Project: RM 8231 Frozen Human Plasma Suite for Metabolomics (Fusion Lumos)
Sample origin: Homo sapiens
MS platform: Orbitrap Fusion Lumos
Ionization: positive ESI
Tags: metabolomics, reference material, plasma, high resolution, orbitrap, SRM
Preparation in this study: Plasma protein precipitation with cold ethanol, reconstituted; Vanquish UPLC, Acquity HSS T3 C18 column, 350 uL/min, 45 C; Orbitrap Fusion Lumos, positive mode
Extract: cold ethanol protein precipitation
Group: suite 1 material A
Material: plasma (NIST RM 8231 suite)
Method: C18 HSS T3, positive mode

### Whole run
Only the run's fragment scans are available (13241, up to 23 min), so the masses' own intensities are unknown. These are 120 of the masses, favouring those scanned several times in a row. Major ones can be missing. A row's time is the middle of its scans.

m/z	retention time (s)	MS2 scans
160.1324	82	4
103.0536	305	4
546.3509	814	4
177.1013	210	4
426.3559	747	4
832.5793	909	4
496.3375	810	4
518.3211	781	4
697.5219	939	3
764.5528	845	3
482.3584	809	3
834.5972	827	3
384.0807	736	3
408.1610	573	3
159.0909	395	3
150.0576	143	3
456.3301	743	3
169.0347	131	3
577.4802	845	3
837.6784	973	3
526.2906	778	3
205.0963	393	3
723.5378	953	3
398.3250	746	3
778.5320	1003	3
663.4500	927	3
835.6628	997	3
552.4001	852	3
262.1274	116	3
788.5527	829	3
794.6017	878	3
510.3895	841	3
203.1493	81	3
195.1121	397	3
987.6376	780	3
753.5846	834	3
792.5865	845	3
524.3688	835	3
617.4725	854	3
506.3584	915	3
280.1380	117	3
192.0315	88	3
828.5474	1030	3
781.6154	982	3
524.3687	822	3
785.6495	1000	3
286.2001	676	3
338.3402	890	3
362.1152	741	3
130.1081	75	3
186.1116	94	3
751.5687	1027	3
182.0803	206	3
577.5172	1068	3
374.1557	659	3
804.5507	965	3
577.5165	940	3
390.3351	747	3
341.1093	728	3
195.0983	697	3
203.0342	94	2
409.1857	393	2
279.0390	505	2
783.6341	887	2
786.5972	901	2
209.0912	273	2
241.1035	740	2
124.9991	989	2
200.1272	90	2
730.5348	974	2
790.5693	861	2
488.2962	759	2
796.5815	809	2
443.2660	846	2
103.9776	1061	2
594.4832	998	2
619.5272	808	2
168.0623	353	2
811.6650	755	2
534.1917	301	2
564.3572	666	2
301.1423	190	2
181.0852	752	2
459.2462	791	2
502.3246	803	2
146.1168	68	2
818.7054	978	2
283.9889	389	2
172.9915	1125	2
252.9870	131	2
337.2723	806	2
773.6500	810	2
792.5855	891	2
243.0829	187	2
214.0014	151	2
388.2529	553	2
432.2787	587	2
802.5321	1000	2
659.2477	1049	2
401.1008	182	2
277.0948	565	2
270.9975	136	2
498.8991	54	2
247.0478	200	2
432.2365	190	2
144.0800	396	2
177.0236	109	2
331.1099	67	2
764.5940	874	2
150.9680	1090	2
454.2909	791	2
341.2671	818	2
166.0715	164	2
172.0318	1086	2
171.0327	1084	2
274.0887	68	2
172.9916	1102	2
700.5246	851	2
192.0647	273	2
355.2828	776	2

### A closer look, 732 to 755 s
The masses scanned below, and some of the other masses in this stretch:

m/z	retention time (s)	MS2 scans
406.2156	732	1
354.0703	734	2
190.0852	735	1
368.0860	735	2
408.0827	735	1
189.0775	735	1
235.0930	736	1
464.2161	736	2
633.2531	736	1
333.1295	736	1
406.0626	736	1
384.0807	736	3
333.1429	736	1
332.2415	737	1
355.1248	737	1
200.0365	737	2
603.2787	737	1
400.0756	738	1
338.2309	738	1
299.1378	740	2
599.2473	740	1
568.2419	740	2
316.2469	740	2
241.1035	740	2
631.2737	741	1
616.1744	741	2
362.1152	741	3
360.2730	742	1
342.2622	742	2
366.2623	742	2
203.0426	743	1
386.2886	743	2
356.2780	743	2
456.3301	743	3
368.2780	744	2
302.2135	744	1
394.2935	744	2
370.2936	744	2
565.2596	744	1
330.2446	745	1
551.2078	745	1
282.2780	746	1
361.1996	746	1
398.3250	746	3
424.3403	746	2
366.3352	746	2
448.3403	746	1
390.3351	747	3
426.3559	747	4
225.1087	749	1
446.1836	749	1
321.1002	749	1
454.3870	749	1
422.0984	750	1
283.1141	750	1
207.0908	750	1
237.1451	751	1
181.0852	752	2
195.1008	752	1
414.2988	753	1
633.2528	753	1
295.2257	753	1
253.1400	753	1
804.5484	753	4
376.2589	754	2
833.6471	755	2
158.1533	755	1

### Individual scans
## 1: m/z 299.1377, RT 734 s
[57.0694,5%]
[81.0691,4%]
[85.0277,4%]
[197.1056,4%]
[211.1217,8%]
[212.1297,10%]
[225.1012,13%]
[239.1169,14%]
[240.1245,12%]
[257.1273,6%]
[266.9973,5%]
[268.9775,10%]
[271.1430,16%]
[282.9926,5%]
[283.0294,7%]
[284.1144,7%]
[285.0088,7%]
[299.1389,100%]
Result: Neutral losses: CO to 271.1430, C2H2O to 257.1273, C2H4O2 to 239.1169. By mass alone: 85.0277 C4H5O2+, 81.0691 C6H9+, 57.0694 C4H9+. No formula scored well. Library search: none.

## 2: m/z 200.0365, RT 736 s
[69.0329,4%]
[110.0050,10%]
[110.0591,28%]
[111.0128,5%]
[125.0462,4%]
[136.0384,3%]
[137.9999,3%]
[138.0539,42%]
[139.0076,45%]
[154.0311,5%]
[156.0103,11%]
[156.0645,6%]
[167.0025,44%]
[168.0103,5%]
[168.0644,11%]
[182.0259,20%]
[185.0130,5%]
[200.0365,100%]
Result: Ion formula C8H10NO3S+; adduct and structure open.
Fragment ions:
- 69.0329: C4H5O+
- 110.0050: C5H4NS+
- 110.0591: C6H8NO+
- 111.0128: C5H5NS+•
- 136.0384: C7H6NO2+
- 137.9999: C6H4NOS+
- 138.0539: C7H8NO2+
- 139.0076: C6H5NOS+•
- 154.0311: C7H8NOS+
- 156.0103: C6H6NO2S+
- 156.0645: C7H10NO3+
- 167.0025: C7H5NO2S+•
- 168.0103: C7H6NO2S+
- 168.0644: C8H10NO3+
- 182.0259: C8H8NO2S+
- 185.0130: C7H7NO3S+•
- 200.0365: C8H10NO3S+ (precursor)

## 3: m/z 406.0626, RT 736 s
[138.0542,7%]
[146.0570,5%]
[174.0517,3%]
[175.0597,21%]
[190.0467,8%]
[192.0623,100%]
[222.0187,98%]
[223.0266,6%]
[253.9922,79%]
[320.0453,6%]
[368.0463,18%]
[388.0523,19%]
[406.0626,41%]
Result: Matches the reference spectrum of Pantoprazole. Formula C16H15F2N3O4S, ion [M+Na]+, structure COc1ccnc(CS(=O)c2nc3ccc(OC(F)F)cc3[nH]2)c1OC. (Organoheterocyclic compounds > Benzimidazoles).
Fragment ions:
- 368.0463: C13H13F2N3NaO4S+
- 406.0626: C16H15F2N3NaO4S+ (precursor)

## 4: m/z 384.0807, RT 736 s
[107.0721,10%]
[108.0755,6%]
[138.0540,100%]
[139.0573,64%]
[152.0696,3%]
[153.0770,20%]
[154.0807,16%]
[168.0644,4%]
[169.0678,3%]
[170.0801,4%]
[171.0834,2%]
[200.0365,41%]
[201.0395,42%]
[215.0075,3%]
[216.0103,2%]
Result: Comes out with scan 3, and the two masses fit one molecule, C16H15F2N3O4S, as [M+Na]+ there and [M+H]+ here. [M+H]+ of C16H15F2N3O4S, probably Pantoprazole, COc1ccnc(CS(=O)c2nc3cc(OC(F)F)ccc3[nH]2)c1OC. Likely class: Benzimidazoles.
Fragment ions:
- 138.0540: C7H8NO2+
- 153.0770: C8H11NO2+•
Candidates for C16H15F2N3O4S [M+H]+, with the chance of each:
- Pantoprazole, COc1ccnc(CS(=O)c2nc3cc(OC(F)F)ccc3[nH]2)c1OC (0.80)
- COc1ccnc(CS(=O)c2nc3ccccc3n2OC(F)F)c1OC (0.06)
- none of these (0.14)

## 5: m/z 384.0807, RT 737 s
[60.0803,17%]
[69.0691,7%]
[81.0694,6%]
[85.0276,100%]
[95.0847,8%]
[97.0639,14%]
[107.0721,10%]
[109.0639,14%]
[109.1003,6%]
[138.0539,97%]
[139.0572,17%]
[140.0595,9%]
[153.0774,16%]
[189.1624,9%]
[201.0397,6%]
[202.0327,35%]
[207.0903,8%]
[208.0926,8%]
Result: Comes out with scan 3, and together they fit one molecule, C16H15F2N3O4S, as [M+Na]+ there and [M+H]+ here. Likely Pantoprazole, COc1ccnc(CS(=O)c2nc3cc(OC(F)F)ccc3[nH]2)c1OC or a close isomer (C16H15F2N3O4S, [M+H]+). Likely class: Benzimidazoles.
Fragment ions:
- 60.0803: C3H10N+
- 69.0691: C5H9+
- 81.0694: C6H9+
- 85.0276: C4H5O2+
- 95.0847: C7H11+
- 97.0639: C6H9O+
- 107.0721: C7H9N+•
- 109.0639: C7H9O+
- 109.1003: C8H13+
- 138.0539: C7H8NO2+
- 153.0774: C8H11NO2+•
- 208.0926: C12H12F2N+
Candidates for C16H15F2N3O4S [M+H]+, with the chance of each:
- Pantoprazole, COc1ccnc(CS(=O)c2nc3cc(OC(F)F)ccc3[nH]2)c1OC (0.44)
- COc1ccnc(CS(=O)c2nc3ccc(C(O)(F)F)cc3[nH]2)c1OC (0.03)
- none of these (0.53)

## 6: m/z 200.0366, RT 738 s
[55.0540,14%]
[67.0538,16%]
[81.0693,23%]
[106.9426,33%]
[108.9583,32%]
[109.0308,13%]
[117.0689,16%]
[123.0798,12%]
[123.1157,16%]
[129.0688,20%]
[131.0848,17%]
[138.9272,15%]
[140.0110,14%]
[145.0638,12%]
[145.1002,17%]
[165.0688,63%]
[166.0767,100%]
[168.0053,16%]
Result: Ion formula C8H10NO3S+; adduct and structure open. This scan alone may not settle the call. Much of the strong signal is not assigned to this ion.

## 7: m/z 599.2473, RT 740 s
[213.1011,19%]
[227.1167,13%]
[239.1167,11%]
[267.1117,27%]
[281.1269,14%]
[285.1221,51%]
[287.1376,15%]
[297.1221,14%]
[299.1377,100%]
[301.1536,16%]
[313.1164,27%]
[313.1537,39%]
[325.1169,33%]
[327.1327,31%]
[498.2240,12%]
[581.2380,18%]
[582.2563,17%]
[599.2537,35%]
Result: Likely formula C33H34N4O7 ([M+H]+, ion C33H35N4O7+). Likely class: Tetrapyrroles and derivatives.
Fragment ions:
- 213.1011: C13H13N2O+
- 227.1167: C14H15N2O+
- 239.1167: C15H15N2O+
- 267.1117: C16H15N2O2+
- 281.1269: C17H17N2O2+
- 285.1221: C16H17N2O3+
- 287.1376: C16H19N2O3+
- 297.1221: C17H17N2O3+
- 299.1377: C17H19N2O3+
- 313.1164: C17H17N2O4+
- 325.1169: C18H17N2O4+
- 498.2240: C31H32NO5+

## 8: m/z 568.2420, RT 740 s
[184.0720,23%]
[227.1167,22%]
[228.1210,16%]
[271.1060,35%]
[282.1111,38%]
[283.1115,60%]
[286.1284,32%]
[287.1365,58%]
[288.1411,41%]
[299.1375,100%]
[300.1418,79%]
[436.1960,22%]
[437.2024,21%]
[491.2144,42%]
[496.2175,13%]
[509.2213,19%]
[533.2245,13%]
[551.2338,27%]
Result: Likely formula C33H33N3O6 ([M+H]+, ion C33H34N3O6+). This scan alone may not settle the call.
Fragment ions:
- 227.1167: C14H15N2O+
- 228.1210: C11H18NO4+
- 271.1060: C15H15N2O3+
- 282.1111: C17H16NO3+
- 286.1284: C16H18N2O3+•
- 287.1365: C16H19N2O3+
- 288.1411: C13H22NO6+
- 299.1375: C17H19N2O3+
- 300.1418: C14H22NO6+
- 436.1960: C25H28N2O5+•
- 437.2024: C25H29N2O5+
- 491.2144: C28H31N2O6+

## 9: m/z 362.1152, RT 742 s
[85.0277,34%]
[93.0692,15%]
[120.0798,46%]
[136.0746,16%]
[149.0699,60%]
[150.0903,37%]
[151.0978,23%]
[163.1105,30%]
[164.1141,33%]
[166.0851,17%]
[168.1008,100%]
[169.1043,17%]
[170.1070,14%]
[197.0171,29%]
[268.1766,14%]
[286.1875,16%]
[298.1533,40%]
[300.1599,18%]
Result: [M+H]+ of C17H19N3O4S; best candidate, uncertain: Omeprazole sulfone, COc1ccc2nc(S(=O)(=O)Cc3ncc(C)c(OC)c3C)[nH]c2c1.
Fragment ions:
- 85.0277: C4H5O2+
- 93.0692: C7H9+
- 120.0798: C8H10N+
- 136.0746: C8H10NO+
- 149.0699: C8H9N2O+
- 150.0903: C9H12NO+
- 151.0978: C9H13NO+•
- 163.1105: C11H15O+
- 166.0851: C9H12NO2+
- 168.1008: C9H14NO2+
- 298.1533: C17H20N3O2+
Candidates for C17H19N3O4S [M+H]+, with the chance of each:
- Omeprazole sulfone, COc1ccc2nc(S(=O)(=O)Cc3ncc(C)c(OC)c3C)[nH]c2c1 (0.54)
- COc1ccc2[nH]c(S(=O)Cc3ncc(C)c(OC)c3C)nc2c1O (0.04)
- none of these (0.42)

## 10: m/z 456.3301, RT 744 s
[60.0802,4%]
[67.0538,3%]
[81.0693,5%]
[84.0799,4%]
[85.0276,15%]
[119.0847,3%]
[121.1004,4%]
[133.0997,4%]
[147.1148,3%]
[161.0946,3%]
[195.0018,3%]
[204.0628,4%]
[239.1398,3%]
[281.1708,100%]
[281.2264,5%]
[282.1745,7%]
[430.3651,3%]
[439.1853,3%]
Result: Ion formula C25H46NO6+; adduct and structure open. This scan alone may not settle the call. Much of the strong signal is not assigned to this ion.

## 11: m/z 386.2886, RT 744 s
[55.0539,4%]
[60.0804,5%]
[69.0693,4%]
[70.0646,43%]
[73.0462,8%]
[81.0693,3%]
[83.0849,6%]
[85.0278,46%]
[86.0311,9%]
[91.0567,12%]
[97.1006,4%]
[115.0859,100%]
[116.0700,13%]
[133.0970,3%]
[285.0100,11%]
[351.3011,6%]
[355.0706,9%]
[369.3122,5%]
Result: CAR 14:1;O, C21H39NO5, [M+H]+; acylcarnitine by its class-specific fragments.
Fragment ions:
- 55.0539: C4H7+
- 60.0804: C3H10N+
- 69.0693: C5H9+
- 70.0646: C4H8N+
- 83.0849: C6H11+
- 85.0278: C4H5O2+
- 116.0700: C5H10NO2+

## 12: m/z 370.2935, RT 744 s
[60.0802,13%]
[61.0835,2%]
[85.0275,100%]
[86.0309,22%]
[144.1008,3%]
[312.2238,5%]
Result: Lipid: CAR 14:1 (C21H39NO4, [M+H]+).
Fragment ions:
- 60.0802: C3H10N+
- 85.0275: C4H5O2+

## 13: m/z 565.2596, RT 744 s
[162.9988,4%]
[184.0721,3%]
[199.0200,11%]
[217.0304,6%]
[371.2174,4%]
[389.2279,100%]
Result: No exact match. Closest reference: Cholic acid glucuronide, CC(CCC(=O)O)C1CCC2C3C(O)CC4CC(OC5OC(C(=O)O)C(O)C(O)C5O)CCC4(C)C3CC(O)C12C ([M+Na]+ 607.3089), shifted by -42.0470 (-C3H6). So [M+Na]+ of C27H42O11. Treat the relationship as a lead only.
Fragment ions:
- 199.0200: C6H8NaO6+
- 217.0304: C6H10NaO7+
- 371.2174: C21H32NaO4+
- 389.2279: C21H34NaO5+

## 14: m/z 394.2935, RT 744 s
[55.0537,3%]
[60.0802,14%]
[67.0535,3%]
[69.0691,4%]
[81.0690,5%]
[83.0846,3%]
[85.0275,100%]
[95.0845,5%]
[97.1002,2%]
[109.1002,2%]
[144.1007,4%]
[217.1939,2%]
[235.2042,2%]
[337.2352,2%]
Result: Ion formula C23H40NO4+; adduct and structure open. Likely class: Fatty Acyls.
Fragment ions:
- 60.0802: C3H10N+
- 69.0691: C5H9+
- 81.0690: C6H9+
- 85.0275: C4H5O2+
- 95.0845: C7H11+

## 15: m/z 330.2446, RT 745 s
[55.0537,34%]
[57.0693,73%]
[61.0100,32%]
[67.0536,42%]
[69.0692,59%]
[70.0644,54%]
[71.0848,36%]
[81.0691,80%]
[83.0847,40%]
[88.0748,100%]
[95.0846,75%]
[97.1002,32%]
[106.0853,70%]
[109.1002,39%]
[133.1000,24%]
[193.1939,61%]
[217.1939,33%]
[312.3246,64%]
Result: Formula C18H35NO2S ([M+H]+), rings plus double bonds: 2. No structure assigned.
Fragment ions:
- 55.0537: C4H7+
- 57.0693: C4H9+
- 61.0100: C2H5S+
- 67.0536: C5H7+
- 69.0692: C5H9+
- 70.0644: C4H8N+
- 71.0848: C5H11+
- 81.0691: C6H9+
- 83.0847: C6H11+
- 88.0748: C4H10NO+
- 95.0846: C7H11+
- 97.1002: C7H13+
- 106.0853: C4H12NO2+
- 109.1002: C8H13+
- 133.1000: C10H13+
- 193.1939: C14H25+
- 217.1939: C16H25+

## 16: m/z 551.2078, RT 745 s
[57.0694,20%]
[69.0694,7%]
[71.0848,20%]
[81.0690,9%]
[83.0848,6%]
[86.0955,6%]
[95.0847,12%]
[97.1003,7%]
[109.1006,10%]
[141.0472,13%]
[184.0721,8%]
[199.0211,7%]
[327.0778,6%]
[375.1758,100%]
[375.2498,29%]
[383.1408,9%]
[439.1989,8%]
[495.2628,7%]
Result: Ion formula probably C25H36NaO12+.
Fragment ions:
- 57.0694: C4H9+
- 69.0694: C5H9+
- 71.0848: C5H11+
- 81.0690: C6H9+
- 83.0848: C6H11+
- 95.0847: C7H11+
- 97.1003: C7H13+
- 109.1006: C8H13+
- 375.1758: C19H28NaO6+

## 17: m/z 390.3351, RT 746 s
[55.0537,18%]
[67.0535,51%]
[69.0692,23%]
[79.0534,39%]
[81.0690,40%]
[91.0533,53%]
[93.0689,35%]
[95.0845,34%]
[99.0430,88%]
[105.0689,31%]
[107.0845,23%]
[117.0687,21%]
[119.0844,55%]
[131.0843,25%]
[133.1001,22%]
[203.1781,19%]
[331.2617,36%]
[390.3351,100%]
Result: Likely the lipid FA 20:4 ester of choline (C25H44NO2, [M]+).
Fragment ions:
- 55.0537: C4H7+
- 67.0535: C5H7+
- 69.0692: C5H9+
- 79.0534: C6H7+
- 81.0690: C6H9+
- 91.0533: C7H7+
- 93.0689: C7H9+
- 95.0845: C7H11+
- 99.0430: C5H7O2+
- 105.0689: C8H9+
- 107.0845: C8H11+
- 117.0687: C9H9+
- 119.0844: C9H11+
- 131.0843: C10H11+
- 133.1001: C10H13+
- 203.1781: C15H23+
- 331.2617: C22H35O2+
- 390.3351: C25H44NO2+ (precursor)

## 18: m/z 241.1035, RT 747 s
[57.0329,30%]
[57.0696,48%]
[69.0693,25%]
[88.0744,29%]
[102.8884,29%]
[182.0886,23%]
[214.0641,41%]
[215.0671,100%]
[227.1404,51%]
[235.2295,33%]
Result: By mass alone: 88.0744 C4H10NO+, 69.0693 C5H9+, 57.0696 C4H9+, 57.0329 C3H5O+. No formula scored well. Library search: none.

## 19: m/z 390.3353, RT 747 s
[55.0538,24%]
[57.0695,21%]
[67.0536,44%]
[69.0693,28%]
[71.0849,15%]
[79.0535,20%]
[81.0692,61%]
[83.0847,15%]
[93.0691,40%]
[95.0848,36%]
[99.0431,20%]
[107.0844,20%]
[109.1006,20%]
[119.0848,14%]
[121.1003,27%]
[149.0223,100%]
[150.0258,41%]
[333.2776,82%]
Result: Ion formula probably C25H44NO2+. This scan alone may not settle the call.
Fragment ions:
- 55.0538: C4H7+
- 57.0695: C4H9+
- 67.0536: C5H7+
- 69.0693: C5H9+
- 71.0849: C5H11+
- 79.0535: C6H7+
- 81.0692: C6H9+
- 83.0847: C6H11+
- 93.0691: C7H9+
- 95.0848: C7H11+
- 99.0431: C5H7O2+
- 107.0844: C8H11+
- 109.1006: C8H13+
- 119.0848: C9H11+
- 121.1003: C9H13+

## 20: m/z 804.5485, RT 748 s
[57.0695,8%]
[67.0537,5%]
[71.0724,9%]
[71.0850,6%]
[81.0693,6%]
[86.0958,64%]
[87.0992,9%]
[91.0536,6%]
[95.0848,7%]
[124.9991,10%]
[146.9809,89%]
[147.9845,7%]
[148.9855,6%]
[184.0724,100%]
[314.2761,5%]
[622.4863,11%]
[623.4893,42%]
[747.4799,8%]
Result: Ion formula probably C44H80NNaO8P+. Likely class: Glycerophospholipids.
Fragment ions:
- 57.0695: C4H9+
- 67.0537: C5H7+
- 71.0850: C5H11+
- 81.0693: C6H9+
- 86.0958: C5H12N+
- 91.0536: C7H7+
- 95.0848: C7H11+
- 146.9809: C2H5NaO4P+

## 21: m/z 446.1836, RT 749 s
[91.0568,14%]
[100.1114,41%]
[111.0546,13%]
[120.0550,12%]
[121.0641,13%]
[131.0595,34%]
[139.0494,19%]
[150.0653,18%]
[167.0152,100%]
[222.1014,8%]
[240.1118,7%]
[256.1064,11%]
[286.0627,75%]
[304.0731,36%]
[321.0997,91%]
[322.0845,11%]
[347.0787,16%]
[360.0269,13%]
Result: Likely formula C21H27N5O4S ([M+H]+, ion C21H28N5O4S+). Likely class: Benzene and substituted derivatives.
Fragment ions:
- 91.0568: C4H11S+
- 100.1114: C6H14N+
- 111.0546: C5H7N2O+
- 120.0550: C6H6N3+
- 121.0641: C8H9O+
- 131.0595: C8H7N2+
- 139.0494: C6H7N2O2+
- 150.0653: C7H8N3O+
- 167.0152: C8H7O2S+
- 222.1014: C14H12N3+
- 240.1118: C14H14N3O+
- 286.0627: C14H12N3O2S+
- 304.0731: C14H14N3O3S+
- 321.0997: C14H17N4O3S+
- 347.0787: C15H15N4O4S+

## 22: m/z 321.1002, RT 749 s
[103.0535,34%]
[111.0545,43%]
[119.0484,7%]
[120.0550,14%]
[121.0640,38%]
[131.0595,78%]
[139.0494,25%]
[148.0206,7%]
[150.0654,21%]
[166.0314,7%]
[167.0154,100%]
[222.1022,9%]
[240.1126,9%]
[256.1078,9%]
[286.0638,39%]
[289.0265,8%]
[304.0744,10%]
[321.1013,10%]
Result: Likely formula C14H16N4O3S ([M+H]+, ion C14H17N4O3S+).
Fragment ions:
- 103.0535: C8H7+
- 111.0545: C5H7N2O+
- 119.0484: C8H7O+
- 120.0550: C6H6N3+
- 121.0640: C8H9O+
- 131.0595: C8H7N2+
- 139.0494: C6H7N2O2+
- 148.0206: C8H6NS+
- 150.0654: C7H8N3O+
- 166.0314: C8H8NOS+
- 167.0154: C8H7O2S+
- 321.1013: C14H17N4O3S+ (precursor)
Candidates for C14H16N4O3S [M+H]+, with the chance of each:
- Cc1cnc(C(=O)NCCc2ccc(S(N)(=O)=O)cc2)cn1 (0.48)
- Cc1cncc(C(=O)NCCc2ccc(S(N)(=O)=O)cc2)n1 (0.14)
- none of these (0.38)

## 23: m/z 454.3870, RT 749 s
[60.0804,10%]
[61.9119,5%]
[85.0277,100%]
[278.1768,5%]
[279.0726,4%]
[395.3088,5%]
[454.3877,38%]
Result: Ion formula C27H52NO4+; adduct and structure open. Likely class: Fatty Acyls.
Fragment ions:
- 60.0804: C3H10N+
- 85.0277: C4H5O2+
- 454.3877: C27H52NO4+ (precursor)

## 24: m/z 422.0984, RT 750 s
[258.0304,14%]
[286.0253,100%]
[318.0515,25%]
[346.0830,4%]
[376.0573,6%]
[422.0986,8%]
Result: [M+H]+ of C20H20ClNO7: O-Des[2-aminoethyl]-O-carboxymethyl dehydroamlodipine, CCOC(=O)c1c(COCC(=O)O)nc(C)c(C(=O)OC)c1-c1ccccc1Cl. Likely class: Benzene and substituted derivatives.
Fragment ions:
- 258.0304: C14H9ClNO2+
- 286.0253: C15H9ClNO3+
- 318.0515: C16H13ClNO4+
- 422.0986: C20H21ClNO7+ (precursor)
Candidates for C20H20ClNO7 [M+H]+, with the chance of each:
- O-Des[2-aminoethyl]-O-carboxymethyl dehydroamlodipine, CCOC(=O)c1c(COCC(=O)O)nc(C)c(C(=O)OC)c1-c1ccccc1Cl (0.95)
- none of these (0.05)

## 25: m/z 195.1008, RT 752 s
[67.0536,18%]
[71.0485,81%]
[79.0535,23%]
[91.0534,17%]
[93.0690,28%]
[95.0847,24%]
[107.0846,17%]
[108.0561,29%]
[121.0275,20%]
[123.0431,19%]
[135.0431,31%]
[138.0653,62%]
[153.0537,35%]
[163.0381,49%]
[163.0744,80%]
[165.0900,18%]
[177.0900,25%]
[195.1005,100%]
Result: Ion formula C11H15O3+; adduct and structure open.
Fragment ions:
- 67.0536: C5H7+
- 71.0485: C4H7O+
- 79.0535: C6H7+
- 91.0534: C7H7+
- 93.0690: C7H9+
- 95.0847: C7H11+
- 107.0846: C8H11+
- 108.0561: C7H8O+•
- 121.0275: C7H5O2+
- 123.0431: C7H7O2+
- 135.0431: C8H7O2+
- 153.0537: C8H9O3+
- 163.0744: C10H11O2+
- 165.0900: C10H13O2+
- 177.0900: C11H13O2+
- 195.1005: C11H15O3+ (precursor)

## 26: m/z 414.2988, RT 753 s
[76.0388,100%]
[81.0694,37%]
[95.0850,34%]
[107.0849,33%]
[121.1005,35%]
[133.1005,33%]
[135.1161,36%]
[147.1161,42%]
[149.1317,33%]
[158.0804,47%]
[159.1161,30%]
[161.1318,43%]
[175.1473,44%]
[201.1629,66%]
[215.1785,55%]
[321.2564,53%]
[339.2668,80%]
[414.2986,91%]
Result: Ion formula C26H40NO3+; adduct and structure open. Likely class: Steroids and steroid derivatives.
Fragment ions:
- 76.0388: C2H6NO2+
- 81.0694: C6H9+
- 95.0850: C7H11+
- 107.0849: C8H11+
- 121.1005: C9H13+
- 133.1005: C10H13+
- 135.1161: C10H15+
- 147.1161: C11H15+
- 149.1317: C11H17+
- 158.0804: C7H12NO3+
- 159.1161: C12H15+
- 161.1318: C12H17+
- 175.1473: C13H19+
- 201.1629: C15H21+
- 215.1785: C16H23+
- 339.2668: C24H35O+
- 414.2986: C26H40NO3+ (precursor)

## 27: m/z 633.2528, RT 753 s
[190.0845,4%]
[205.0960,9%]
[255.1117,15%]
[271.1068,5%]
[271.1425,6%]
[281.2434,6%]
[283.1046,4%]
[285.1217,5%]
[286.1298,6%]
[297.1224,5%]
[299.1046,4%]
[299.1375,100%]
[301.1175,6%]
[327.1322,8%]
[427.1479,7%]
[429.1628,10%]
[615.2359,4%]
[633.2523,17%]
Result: Ion formula probably C33H37N4O9+.
Fragment ions:
- 190.0845: C11H12NO2+
- 205.0960: C11H13N2O2+
- 255.1117: C15H15N2O2+
- 271.1425: C16H19N2O2+
- 283.1046: C16H15N2O3+
- 285.1217: C16H17N2O3+
- 299.1375: C17H19N2O3+
- 327.1322: C18H19N2O4+
- 427.1479: C22H23N2O7+
- 429.1628: C22H25N2O7+
- 633.2523: C33H37N4O9+ (precursor)

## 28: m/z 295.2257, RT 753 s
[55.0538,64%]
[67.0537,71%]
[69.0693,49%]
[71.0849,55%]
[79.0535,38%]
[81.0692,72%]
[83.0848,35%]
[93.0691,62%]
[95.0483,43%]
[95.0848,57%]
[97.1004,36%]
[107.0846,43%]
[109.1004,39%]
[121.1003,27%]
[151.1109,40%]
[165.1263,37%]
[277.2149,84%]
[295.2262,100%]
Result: Ion formula C18H31O3+; adduct and structure open.
Fragment ions:
- 55.0538: C4H7+
- 67.0537: C5H7+
- 69.0693: C5H9+
- 71.0849: C5H11+
- 79.0535: C6H7+
- 81.0692: C6H9+
- 83.0848: C6H11+
- 93.0691: C7H9+
- 95.0483: C6H7O+
- 95.0848: C7H11+
- 97.1004: C7H13+
- 107.0846: C8H11+
- 109.1004: C8H13+
- 121.1003: C9H13+
- 151.1109: C10H15O+
- 165.1263: C11H17O+
- 277.2149: C18H29O2+
- 295.2262: C18H31O3+ (precursor)

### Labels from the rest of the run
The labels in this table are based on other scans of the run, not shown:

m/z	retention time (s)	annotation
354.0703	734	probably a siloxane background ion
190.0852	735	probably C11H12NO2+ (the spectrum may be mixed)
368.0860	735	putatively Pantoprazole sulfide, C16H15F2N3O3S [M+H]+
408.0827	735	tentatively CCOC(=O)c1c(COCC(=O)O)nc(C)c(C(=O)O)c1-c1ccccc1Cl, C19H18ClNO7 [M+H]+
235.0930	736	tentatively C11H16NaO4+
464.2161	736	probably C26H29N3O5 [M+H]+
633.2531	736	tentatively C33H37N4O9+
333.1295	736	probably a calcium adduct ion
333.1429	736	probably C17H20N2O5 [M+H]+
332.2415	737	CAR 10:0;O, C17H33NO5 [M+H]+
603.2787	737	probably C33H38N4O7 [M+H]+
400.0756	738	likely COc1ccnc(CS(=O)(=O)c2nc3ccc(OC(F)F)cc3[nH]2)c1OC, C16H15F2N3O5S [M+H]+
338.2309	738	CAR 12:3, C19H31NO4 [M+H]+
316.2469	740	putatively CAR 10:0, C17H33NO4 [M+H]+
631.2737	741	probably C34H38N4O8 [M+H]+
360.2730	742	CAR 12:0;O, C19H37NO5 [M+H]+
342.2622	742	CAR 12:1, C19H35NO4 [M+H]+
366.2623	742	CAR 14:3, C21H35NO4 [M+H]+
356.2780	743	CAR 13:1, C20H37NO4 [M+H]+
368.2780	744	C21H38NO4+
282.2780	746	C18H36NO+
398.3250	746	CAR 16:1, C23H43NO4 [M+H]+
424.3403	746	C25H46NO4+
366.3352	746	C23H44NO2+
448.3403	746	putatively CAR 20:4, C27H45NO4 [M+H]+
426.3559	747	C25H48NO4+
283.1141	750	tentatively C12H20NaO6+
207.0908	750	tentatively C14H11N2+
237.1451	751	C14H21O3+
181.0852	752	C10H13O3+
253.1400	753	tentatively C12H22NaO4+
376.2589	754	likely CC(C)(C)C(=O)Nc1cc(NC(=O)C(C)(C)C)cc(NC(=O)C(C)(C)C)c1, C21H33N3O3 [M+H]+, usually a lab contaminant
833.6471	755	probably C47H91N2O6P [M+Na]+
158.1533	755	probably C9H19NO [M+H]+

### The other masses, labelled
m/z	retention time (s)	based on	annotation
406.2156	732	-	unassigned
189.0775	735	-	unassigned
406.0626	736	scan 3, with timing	probably [M+Na]+ of the molecule that gives 384.0807 (likely Pantoprazole)
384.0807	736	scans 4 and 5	likely Pantoprazole, C16H15F2N3O4S [M+H]+
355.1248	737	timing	probably [M+Na]+ of the molecule that gives 333.1429 (C17H20N2O5)
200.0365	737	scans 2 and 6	C8H10NO3S+
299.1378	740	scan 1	unassigned
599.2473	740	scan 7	probably C33H34N4O7 [M+H]+
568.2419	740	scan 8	probably C33H33N3O6 [M+H]+
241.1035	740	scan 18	unassigned
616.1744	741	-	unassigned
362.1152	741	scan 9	tentatively Omeprazole sulfone, C17H19N3O4S [M+H]+
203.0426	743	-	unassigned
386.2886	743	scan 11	CAR 14:1;O, C21H39NO5 [M+H]+
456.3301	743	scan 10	probably C25H46NO6+ (the spectrum may be mixed)
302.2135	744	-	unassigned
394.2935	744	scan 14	C23H40NO4+
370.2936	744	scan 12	CAR 14:1, C21H39NO4 [M+H]+
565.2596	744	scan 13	probably C27H42O11 [M+Na]+
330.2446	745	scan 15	probably C18H35NO2S [M+H]+
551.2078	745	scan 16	tentatively C25H36NaO12+
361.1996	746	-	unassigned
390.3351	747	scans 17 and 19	likely FA 20:4 ester of choline, C25H44NO2 [M]+
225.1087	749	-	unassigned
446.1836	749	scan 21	probably C21H27N5O4S [M+H]+
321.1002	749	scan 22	probably C14H16N4O3S [M+H]+
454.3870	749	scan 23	C27H52NO4+
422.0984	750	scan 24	O-Des[2-aminoethyl]-O-carboxymethyl dehydroamlodipine, C20H20ClNO7 [M+H]+
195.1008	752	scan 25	C11H15O3+
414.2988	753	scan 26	C26H40NO3+
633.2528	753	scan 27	tentatively C33H37N4O9+
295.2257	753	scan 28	C18H31O3+
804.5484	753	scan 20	tentatively C44H80NNaO8P+

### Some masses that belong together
- At 736 s, 2 masses probably come from one molecule, likely Pantoprazole (C16H15F2N3O4S): 384.0807 [M+H]+ and 406.0626 [M+Na]+.
- At 736 s, 2 masses probably come from one molecule, C17H20N2O5: 333.1429 [M+H]+ and 355.1248 [M+Na]+.